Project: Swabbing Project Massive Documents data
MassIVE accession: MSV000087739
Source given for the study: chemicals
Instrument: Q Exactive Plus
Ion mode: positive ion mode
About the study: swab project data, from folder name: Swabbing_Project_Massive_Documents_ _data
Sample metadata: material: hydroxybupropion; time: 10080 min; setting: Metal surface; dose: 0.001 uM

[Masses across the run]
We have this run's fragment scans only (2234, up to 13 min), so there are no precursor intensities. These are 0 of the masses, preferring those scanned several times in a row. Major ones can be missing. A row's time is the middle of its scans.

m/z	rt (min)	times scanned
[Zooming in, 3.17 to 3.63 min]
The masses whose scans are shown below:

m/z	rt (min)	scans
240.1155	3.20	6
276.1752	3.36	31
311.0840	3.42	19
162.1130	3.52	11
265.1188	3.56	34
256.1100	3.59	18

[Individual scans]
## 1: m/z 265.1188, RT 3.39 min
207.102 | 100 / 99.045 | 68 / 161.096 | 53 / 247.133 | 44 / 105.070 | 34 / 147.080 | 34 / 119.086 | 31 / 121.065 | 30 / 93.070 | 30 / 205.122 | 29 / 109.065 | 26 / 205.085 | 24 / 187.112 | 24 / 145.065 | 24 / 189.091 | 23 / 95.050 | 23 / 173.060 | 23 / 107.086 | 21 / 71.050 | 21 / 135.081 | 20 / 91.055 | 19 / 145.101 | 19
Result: [M+H]+ of C13H16N2O4, probably Phenylacetylglutamine, NC(=O)CCC(NC(=O)Cc1ccccc1)C(=O)O. (p = 0.75). Likely class: Carboxylic acids and derivatives. This scan alone may not settle the call.
Peak formulas, by exact mass:
- 71.050 C4H7O+ (C9H10N2O3 lost)
- 91.055 C7H7+ benzyl/tropylium
- 93.070 C7H9+ from *Cc1ccccc1
- 95.050 C6H7O+ (C7H10N2O3 lost)
- 99.045 C5H7O2+ (C8H10N2O2 lost)
- 105.070 C8H9+ (C5H8N2O4 lost)
- 107.086 C8H11+ (C5H6N2O4 lost)
- 109.065 C7H9O+ (C6H8N2O3 lost)
- 119.086 C9H11+ (C4H6N2O4 lost)
- 121.065 C8H9O+ from *C(=O)Cc1ccccc1
- 135.081 C9H11O+ (C4H6N2O3 lost)
- 145.065 C10H9O+ (C3H8N2O3 lost)
- 145.101 C11H13+ (C2H4N2O4 lost)
- 147.080 C10H11O+ (C3H6N2O3 lost)
- 161.096 C11H13O+ (C2H4N2O3 lost)
- 173.060 C11H9O2+ (C2H8N2O2 lost)
- 189.091 C12H13O2+ (CH4N2O2 lost)
- 205.085 C12H13O3+ (CH4N2O lost)
- 207.102 C12H15O3+ (CH2N2O lost)
Chance of each structure for C13H16N2O4 [M+H]+:
- Phenylacetylglutamine, NC(=O)CCC(NC(=O)Cc1ccccc1)C(=O)O, p=75%
- not listed, p=25%

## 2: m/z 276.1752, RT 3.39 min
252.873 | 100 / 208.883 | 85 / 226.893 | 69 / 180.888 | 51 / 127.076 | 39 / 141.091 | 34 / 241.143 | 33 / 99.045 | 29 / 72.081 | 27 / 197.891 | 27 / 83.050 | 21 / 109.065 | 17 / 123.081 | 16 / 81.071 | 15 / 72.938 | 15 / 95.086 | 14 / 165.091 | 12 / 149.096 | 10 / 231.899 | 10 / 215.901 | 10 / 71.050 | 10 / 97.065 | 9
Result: Small ions: 95.086 C7H11+, 83.050 C5H7O+, 81.071 C6H9+, 72.081 C4H10N+.

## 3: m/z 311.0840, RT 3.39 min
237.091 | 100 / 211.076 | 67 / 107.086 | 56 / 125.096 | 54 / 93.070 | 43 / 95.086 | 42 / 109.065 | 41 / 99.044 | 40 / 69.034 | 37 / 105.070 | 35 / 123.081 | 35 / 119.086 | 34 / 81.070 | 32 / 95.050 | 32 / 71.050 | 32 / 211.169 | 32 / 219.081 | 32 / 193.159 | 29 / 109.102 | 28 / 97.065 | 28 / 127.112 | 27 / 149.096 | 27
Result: Small ions: 119.086 C9H11+, 109.102 C8H13+, 107.086 C8H11+, 105.070 C8H9+, 95.086 C7H11+, 93.070 C7H9+, 81.070 C6H9+, 71.050 C4H7O+, 69.034 C4H5O+. Ranked ion formulas (unconfirmed): C18H16O3P+ 0.48; C19H16ClO2+ 0.42.

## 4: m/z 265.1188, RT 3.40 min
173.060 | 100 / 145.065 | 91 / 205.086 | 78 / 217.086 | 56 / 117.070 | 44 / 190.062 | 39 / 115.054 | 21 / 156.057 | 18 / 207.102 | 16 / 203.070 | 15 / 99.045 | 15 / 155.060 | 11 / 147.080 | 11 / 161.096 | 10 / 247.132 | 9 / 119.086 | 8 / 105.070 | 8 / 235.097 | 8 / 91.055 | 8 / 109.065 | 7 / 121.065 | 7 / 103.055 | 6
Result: Ion C13H17N2O4+, likely [M+H]+ of C13H16N2O4; structure open. (p = 0.75).
Peak formulas, by exact mass:
- 91.055 C7H7+ (C6H10N2O4 lost)
- 99.045 C5H7O2+ (C8H10N2O2 lost)
- 103.055 C8H7+ (C5H10N2O4 lost)
- 105.070 C8H9+ (C5H8N2O4 lost)
- 109.065 C7H9O+ (C6H8N2O3 lost)
- 115.054 C9H7+ (C4H10N2O4 lost)
- 117.070 C9H9+ (C4H8N2O4 lost)
- 119.086 C9H11+ (C4H6N2O4 lost)
- 121.065 C8H9O+ (C5H8N2O3 lost)
- 145.065 C10H9O+ (C3H8N2O3 lost)
- 147.080 C10H11O+ (C3H6N2O3 lost)
- 155.060 C10H7N2+
- 156.057 C11H8O+•
- 161.096 C11H13O+ (C2H4N2O3 lost)
- 173.060 C11H9O2+ (C2H8N2O2 lost)
- 190.062 C11H10O3+•
- 203.070 C12H11O3+ (CH6N2O lost)
- 205.086 C12H13O3+ (CH4N2O lost)
- 207.102 C12H15O3+ (CH2N2O lost)

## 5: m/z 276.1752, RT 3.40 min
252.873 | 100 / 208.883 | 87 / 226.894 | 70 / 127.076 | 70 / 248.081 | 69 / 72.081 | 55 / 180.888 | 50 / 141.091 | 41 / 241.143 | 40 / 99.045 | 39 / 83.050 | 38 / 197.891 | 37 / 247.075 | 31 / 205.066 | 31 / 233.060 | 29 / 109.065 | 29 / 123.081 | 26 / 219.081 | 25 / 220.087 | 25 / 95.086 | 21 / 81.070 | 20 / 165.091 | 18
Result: Small ions: 99.045 C5H7O2+, 95.086 C7H11+, 81.070 C6H9+, 72.081 C4H10N+.

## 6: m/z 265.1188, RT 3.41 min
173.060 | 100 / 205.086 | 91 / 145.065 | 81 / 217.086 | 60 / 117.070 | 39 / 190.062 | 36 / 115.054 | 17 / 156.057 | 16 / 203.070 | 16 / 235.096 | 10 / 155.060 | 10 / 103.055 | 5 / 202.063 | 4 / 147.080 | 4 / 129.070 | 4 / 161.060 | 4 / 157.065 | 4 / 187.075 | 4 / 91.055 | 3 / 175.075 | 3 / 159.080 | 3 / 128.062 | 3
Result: Ion C13H17N2O4+, likely [M+H]+ of C13H16N2O4; structure open. (p = 0.76).
Peak formulas, by exact mass:
- 103.055 C8H7+ (C5H10N2O4 lost)
- 115.054 C9H7+ (C4H10N2O4 lost)
- 117.070 C9H9+ (C4H8N2O4 lost)
- 129.070 C10H9+ (C3H8N2O4 lost)
- 145.065 C10H9O+ (C3H8N2O3 lost)
- 147.080 C10H11O+ (C3H6N2O3 lost)
- 155.060 C10H7N2+
- 156.057 C11H8O+•
- 173.060 C11H9O2+ (C2H8N2O2 lost)
- 190.062 C11H10O3+•
- 203.070 C12H11O3+ (CH6N2O lost)
- 205.086 C12H13O3+ (CH4N2O lost)

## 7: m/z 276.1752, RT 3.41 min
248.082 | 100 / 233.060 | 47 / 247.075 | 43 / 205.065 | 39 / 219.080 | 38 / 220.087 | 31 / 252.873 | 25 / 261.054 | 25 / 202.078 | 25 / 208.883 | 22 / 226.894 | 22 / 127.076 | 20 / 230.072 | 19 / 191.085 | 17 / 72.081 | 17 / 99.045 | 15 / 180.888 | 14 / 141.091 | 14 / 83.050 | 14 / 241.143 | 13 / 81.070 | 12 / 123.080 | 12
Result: Small ions: 99.045 C5H7O2+, 83.050 C5H7O+, 81.070 C6H9+, 72.081 C4H10N+.

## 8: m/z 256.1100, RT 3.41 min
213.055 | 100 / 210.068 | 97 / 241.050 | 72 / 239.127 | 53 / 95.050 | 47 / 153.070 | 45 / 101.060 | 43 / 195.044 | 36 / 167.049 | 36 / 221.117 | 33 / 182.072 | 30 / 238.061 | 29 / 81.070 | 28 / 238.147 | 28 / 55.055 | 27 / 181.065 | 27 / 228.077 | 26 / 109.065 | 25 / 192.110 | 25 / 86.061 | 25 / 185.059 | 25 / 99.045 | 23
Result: Ion C13H19ClNO2+, likely [M+H]+ of C13H18ClNO2; structure open. This scan alone may not settle the call. (p = 0.72).
Peak formulas, by exact mass:
- 55.055 C4H7+
- 81.070 C6H9+ (C7H10ClNO2 lost)
- 86.061 C4H8NO+ (C9H11ClO lost)
- 95.050 C6H7O+ (C7H12ClNO lost)
- 99.045 C5H7O2+ (C8H12ClN lost)
- 101.060 C5H9O2+ (C8H10ClN lost)
- 109.065 C7H9O+ (C6H10ClNO lost)
- 167.049 C9H10ClN+•
- 181.065 C10H12ClN+•
- 182.072 C10H13ClN+ (C3H6O2 lost)
- 185.059 C9H12ClNO+•
- 195.044 C10H10ClNO+•
- 210.068 C11H13ClNO+ (C2H6O lost)
- 213.055 C10H12ClNO2+•
Chance of each structure for C13H18ClNO2 [M+H]+:
- hydroxybupropion, CC(NC(C)(C)CO)C(=O)c1cccc(Cl)c1, p=10%
- Radafaxine, CC1NC(C)(C)COC1(O)c1cccc(Cl)c1, p=9%
- not listed, p=81%

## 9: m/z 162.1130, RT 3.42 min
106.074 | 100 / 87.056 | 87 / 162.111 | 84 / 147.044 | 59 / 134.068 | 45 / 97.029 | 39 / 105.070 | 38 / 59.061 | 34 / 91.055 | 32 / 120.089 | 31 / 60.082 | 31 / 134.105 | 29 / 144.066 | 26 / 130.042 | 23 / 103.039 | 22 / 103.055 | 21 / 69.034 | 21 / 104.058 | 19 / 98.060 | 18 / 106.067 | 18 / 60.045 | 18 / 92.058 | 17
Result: Mass differences fit C3H9N to 103.039. Small ions: 103.039 C4H7O3+, 87.056 C3H7N2O+, 60.082 C3H10N+, 60.045 C2H6NO+.

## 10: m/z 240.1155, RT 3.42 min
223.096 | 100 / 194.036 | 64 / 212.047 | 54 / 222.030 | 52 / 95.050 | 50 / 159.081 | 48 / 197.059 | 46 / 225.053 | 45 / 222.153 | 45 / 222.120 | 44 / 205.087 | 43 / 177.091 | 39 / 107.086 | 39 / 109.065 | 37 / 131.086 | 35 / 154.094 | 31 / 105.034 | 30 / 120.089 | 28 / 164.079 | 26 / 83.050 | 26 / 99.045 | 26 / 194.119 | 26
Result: Best ion formula, uncertain: C14H14N3O+. This spectrum alone may not be enough to confirm it.

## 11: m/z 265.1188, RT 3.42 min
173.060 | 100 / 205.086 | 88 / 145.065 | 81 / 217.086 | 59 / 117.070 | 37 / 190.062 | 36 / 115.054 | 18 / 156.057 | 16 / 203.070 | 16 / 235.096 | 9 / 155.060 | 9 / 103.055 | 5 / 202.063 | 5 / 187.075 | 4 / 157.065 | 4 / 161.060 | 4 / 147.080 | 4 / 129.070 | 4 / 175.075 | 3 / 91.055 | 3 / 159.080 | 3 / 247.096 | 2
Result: Ion C13H17N2O4+, likely [M+H]+ of C13H16N2O4; structure open. (p = 0.76).
Peak formulas, by exact mass:
- 103.055 C8H7+ (C5H10N2O4 lost)
- 115.054 C9H7+ (C4H10N2O4 lost)
- 117.070 C9H9+ (C4H8N2O4 lost)
- 145.065 C10H9O+ (C3H8N2O3 lost)
- 155.060 C10H7N2+
- 156.057 C11H8O+•
- 173.060 C11H9O2+ (C2H8N2O2 lost)
- 190.062 C11H10O3+•
- 203.070 C12H11O3+ (CH6N2O lost)
- 205.086 C12H13O3+ (CH4N2O lost)

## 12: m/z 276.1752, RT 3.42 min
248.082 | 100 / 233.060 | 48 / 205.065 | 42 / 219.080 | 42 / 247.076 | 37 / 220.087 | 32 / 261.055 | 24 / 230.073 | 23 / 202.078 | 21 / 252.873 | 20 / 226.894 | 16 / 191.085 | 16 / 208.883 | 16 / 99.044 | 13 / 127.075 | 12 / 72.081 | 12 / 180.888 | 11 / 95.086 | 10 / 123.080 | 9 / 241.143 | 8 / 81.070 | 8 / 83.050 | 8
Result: Small ions: 95.086 C7H11+, 81.070 C6H9+, 72.081 C4H10N+.

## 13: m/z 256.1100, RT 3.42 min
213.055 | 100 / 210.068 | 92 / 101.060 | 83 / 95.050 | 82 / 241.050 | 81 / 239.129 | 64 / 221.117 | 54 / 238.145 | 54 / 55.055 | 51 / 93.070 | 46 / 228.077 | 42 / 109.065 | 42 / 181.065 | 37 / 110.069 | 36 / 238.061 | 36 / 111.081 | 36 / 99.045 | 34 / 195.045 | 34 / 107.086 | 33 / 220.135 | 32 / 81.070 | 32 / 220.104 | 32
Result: Best ion formula, uncertain: C13H19ClNO2+. This scan alone may not settle the call. (p = 0.72).
Peak formulas, by exact mass:
- 55.055 C4H7+
- 81.070 C6H9+ (C7H10ClNO2 lost)
- 93.070 C7H9+ (C6H10ClNO2 lost)
- 95.050 C6H7O+ (C7H12ClNO lost)
- 99.045 C5H7O2+ (C8H12ClN lost)
- 101.060 C5H9O2+ (C8H10ClN lost)
- 107.086 C8H11+ (C5H8ClNO2 lost)
- 109.065 C7H9O+ (C6H10ClNO lost)
- 111.081 C7H11O+ (C6H8ClNO lost)
- 181.065 C10H12ClN+•
- 195.045 C10H10ClNO+•
- 210.068 C11H13ClNO+ (C2H6O lost)
- 213.055 C10H12ClNO2+•
Chance of each structure for C13H18ClNO2 [M+H]+:
- hydroxybupropion, CC(NC(C)(C)CO)C(=O)c1cccc(Cl)c1, p=9%
- Radafaxine, CC1NC(C)(C)COC1(O)c1cccc(Cl)c1, p=8%
- not listed, p=83%

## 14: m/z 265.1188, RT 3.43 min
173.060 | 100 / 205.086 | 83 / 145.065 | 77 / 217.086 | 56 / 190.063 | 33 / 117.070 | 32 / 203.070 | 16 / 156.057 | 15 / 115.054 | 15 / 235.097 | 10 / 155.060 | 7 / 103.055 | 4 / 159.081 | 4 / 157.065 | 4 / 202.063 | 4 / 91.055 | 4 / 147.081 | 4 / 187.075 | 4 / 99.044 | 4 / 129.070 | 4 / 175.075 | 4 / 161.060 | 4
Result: Ion C13H17N2O4+, likely [M+H]+ of C13H16N2O4; structure open. (p = 0.76).
Peak formulas, by exact mass:
- 103.055 C8H7+ (C5H10N2O4 lost)
- 115.054 C9H7+ (C4H10N2O4 lost)
- 117.070 C9H9+ (C4H8N2O4 lost)
- 145.065 C10H9O+ (C3H8N2O3 lost)
- 155.060 C10H7N2+
- 156.057 C11H8O+•
- 159.081 C11H11O+ (C2H6N2O3 lost)
- 173.060 C11H9O2+ (C2H8N2O2 lost)
- 190.063 C11H10O3+•
- 203.070 C12H11O3+ (CH6N2O lost)
- 205.086 C12H13O3+ (CH4N2O lost)

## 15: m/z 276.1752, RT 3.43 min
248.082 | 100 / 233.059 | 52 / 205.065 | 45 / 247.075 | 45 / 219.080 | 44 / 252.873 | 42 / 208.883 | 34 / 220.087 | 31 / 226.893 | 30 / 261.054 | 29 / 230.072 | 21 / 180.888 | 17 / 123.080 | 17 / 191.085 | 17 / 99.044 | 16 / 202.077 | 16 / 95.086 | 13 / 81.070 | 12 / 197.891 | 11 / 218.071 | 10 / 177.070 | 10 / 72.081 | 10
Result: Small ions: 95.086 C7H11+, 81.070 C6H9+, 72.081 C4H10N+.

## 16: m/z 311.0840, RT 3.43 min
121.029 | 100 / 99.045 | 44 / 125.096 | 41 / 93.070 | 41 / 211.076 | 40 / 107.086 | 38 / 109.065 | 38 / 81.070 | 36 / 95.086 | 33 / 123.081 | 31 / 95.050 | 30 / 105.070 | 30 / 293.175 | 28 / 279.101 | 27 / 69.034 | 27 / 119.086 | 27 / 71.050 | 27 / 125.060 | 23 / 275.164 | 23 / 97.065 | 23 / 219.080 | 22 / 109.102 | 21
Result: Small ions: 119.086 C9H11+, 109.102 C8H13+, 107.086 C8H11+, 105.070 C8H9+, 95.086 C7H11+, 93.070 C7H9+, 81.070 C6H9+, 71.050 C4H7O+, 69.034 C4H5O+. Ranked ion formulas (unconfirmed): C18H16O3P+ 0.44; C19H16ClO2+ 0.10.

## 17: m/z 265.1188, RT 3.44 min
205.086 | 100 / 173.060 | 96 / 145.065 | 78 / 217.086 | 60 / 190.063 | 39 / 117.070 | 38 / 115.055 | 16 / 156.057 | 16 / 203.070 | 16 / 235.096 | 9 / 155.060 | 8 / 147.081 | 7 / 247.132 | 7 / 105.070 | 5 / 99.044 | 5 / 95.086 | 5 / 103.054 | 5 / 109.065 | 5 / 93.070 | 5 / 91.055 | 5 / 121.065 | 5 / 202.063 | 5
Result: Ion C13H17N2O4+, likely [M+H]+ of C13H16N2O4; structure open. (p = 0.76).
Peak formulas, by exact mass:
- 91.055 C7H7+ (C6H10N2O4 lost)
- 93.070 C7H9+ (C6H8N2O4 lost)
- 95.086 C7H11+ (C6H6N2O4 lost)
- 99.044 C5H7O2+ (C8H10N2O2 lost)
- 103.054 C8H7+ (C5H10N2O4 lost)
- 105.070 C8H9+ (C5H8N2O4 lost)
- 109.065 C7H9O+ (C6H8N2O3 lost)
- 115.055 C9H7+ (C4H10N2O4 lost)
- 117.070 C9H9+ (C4H8N2O4 lost)
- 121.065 C8H9O+ (C5H8N2O3 lost)
- 145.065 C10H9O+ (C3H8N2O3 lost)
- 147.081 C10H11O+ (C3H6N2O3 lost)
- 155.060 C10H7N2+
- 156.057 C11H8O+•
- 173.060 C11H9O2+ (C2H8N2O2 lost)
- 190.063 C11H10O3+•
- 203.070 C12H11O3+ (CH6N2O lost)
- 205.086 C12H13O3+ (CH4N2O lost)

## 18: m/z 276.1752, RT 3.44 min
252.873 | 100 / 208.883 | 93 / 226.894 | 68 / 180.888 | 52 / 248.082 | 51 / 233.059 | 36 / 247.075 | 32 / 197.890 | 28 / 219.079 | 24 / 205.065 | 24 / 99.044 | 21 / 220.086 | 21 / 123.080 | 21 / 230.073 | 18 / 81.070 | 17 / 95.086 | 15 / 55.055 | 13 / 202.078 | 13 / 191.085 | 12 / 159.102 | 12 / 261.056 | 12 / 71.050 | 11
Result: Small ions: 95.086 C7H11+, 81.070 C6H9+, 71.050 C4H7O+, 55.055 C4H7+.

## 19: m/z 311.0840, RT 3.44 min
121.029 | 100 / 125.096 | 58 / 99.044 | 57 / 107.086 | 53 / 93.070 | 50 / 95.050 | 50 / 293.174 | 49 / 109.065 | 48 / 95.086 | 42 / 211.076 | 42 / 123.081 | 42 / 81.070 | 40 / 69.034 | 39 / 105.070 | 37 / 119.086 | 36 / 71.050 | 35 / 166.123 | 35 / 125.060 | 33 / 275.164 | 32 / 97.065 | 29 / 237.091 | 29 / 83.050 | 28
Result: Small ions: 119.086 C9H11+, 107.086 C8H11+, 105.070 C8H9+, 95.086 C7H11+, 93.070 C7H9+, 81.070 C6H9+, 71.050 C4H7O+, 69.034 C4H5O+. Ranked ion formulas (unconfirmed): C19H16ClO2+ 0.39; C18H16O3P+ 0.38.

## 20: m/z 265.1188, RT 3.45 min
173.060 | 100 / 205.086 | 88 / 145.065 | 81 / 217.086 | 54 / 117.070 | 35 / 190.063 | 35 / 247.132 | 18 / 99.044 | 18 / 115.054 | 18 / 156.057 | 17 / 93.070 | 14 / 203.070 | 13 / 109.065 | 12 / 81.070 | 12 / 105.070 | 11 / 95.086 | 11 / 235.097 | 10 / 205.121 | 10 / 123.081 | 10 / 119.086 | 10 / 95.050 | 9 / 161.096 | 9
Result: Best ion formula, uncertain: C13H17N2O4+. (p = 0.60).
Peak formulas, by exact mass:
- 81.070 C6H9+ (C7H8N2O4 lost)
- 93.070 C7H9+ (C6H8N2O4 lost)
- 95.050 C6H7O+ (C7H10N2O3 lost)
- 95.086 C7H11+ (C6H6N2O4 lost)
- 99.044 C5H7O2+ (C8H10N2O2 lost)
- 105.070 C8H9+ (C5H8N2O4 lost)
- 109.065 C7H9O+ (C6H8N2O3 lost)
- 115.054 C9H7+ (C4H10N2O4 lost)
- 117.070 C9H9+ (C4H8N2O4 lost)
- 119.086 C9H11+ (C4H6N2O4 lost)
- 123.081 C8H11O+ (C5H6N2O3 lost)
- 145.065 C10H9O+ (C3H8N2O3 lost)
- 156.057 C11H8O+•
- 161.096 C11H13O+ (C2H4N2O3 lost)
- 173.060 C11H9O2+ (C2H8N2O2 lost)
- 190.063 C11H10O3+•
- 203.070 C12H11O3+ (CH6N2O lost)
- 205.086 C12H13O3+ (CH4N2O lost)

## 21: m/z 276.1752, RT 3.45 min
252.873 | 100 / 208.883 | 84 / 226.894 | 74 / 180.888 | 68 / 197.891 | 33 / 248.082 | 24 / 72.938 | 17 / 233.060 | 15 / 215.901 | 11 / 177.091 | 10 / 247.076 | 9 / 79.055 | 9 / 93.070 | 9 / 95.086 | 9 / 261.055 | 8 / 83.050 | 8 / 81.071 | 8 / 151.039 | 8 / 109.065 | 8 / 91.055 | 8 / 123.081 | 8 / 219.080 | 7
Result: Best ion formula, uncertain: C20H22N+. Some main peaks are unassigned, so the spectrum may be mixed.

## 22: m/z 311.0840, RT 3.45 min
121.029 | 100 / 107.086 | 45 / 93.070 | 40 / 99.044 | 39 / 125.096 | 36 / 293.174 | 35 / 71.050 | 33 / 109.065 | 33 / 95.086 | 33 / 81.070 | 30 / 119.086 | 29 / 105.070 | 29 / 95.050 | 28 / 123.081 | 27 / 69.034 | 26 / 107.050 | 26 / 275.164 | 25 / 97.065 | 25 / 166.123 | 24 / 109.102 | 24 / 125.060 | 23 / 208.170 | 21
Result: Small ions: 119.086 C9H11+, 109.102 C8H13+, 107.086 C8H11+, 105.070 C8H9+, 95.086 C7H11+, 93.070 C7H9+, 81.070 C6H9+, 71.050 C4H7O+, 69.034 C4H5O+. Ranked ion formulas (unconfirmed): C18H16O3P+ 0.41; C19H16ClO2+ 0.39.

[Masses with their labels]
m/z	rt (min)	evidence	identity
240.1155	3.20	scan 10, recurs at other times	tentatively C14H14N3O+ (perhaps background, or a peak's tail)
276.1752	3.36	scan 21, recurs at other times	tentatively C20H22N+ (the spectrum may be mixed) (perhaps background, or a peak's tail)
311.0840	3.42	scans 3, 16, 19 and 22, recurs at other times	unknown (perhaps background, or a peak's tail)
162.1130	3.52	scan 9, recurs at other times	unknown (perhaps background, or a peak's tail)
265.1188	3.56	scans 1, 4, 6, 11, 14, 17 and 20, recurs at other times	likely Phenylacetylglutamine, C13H16N2O4 [M+H]+ (perhaps background, or a peak's tail)
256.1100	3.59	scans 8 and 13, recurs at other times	probably C13H18ClNO2 [M+H]+ (perhaps background, or a peak's tail)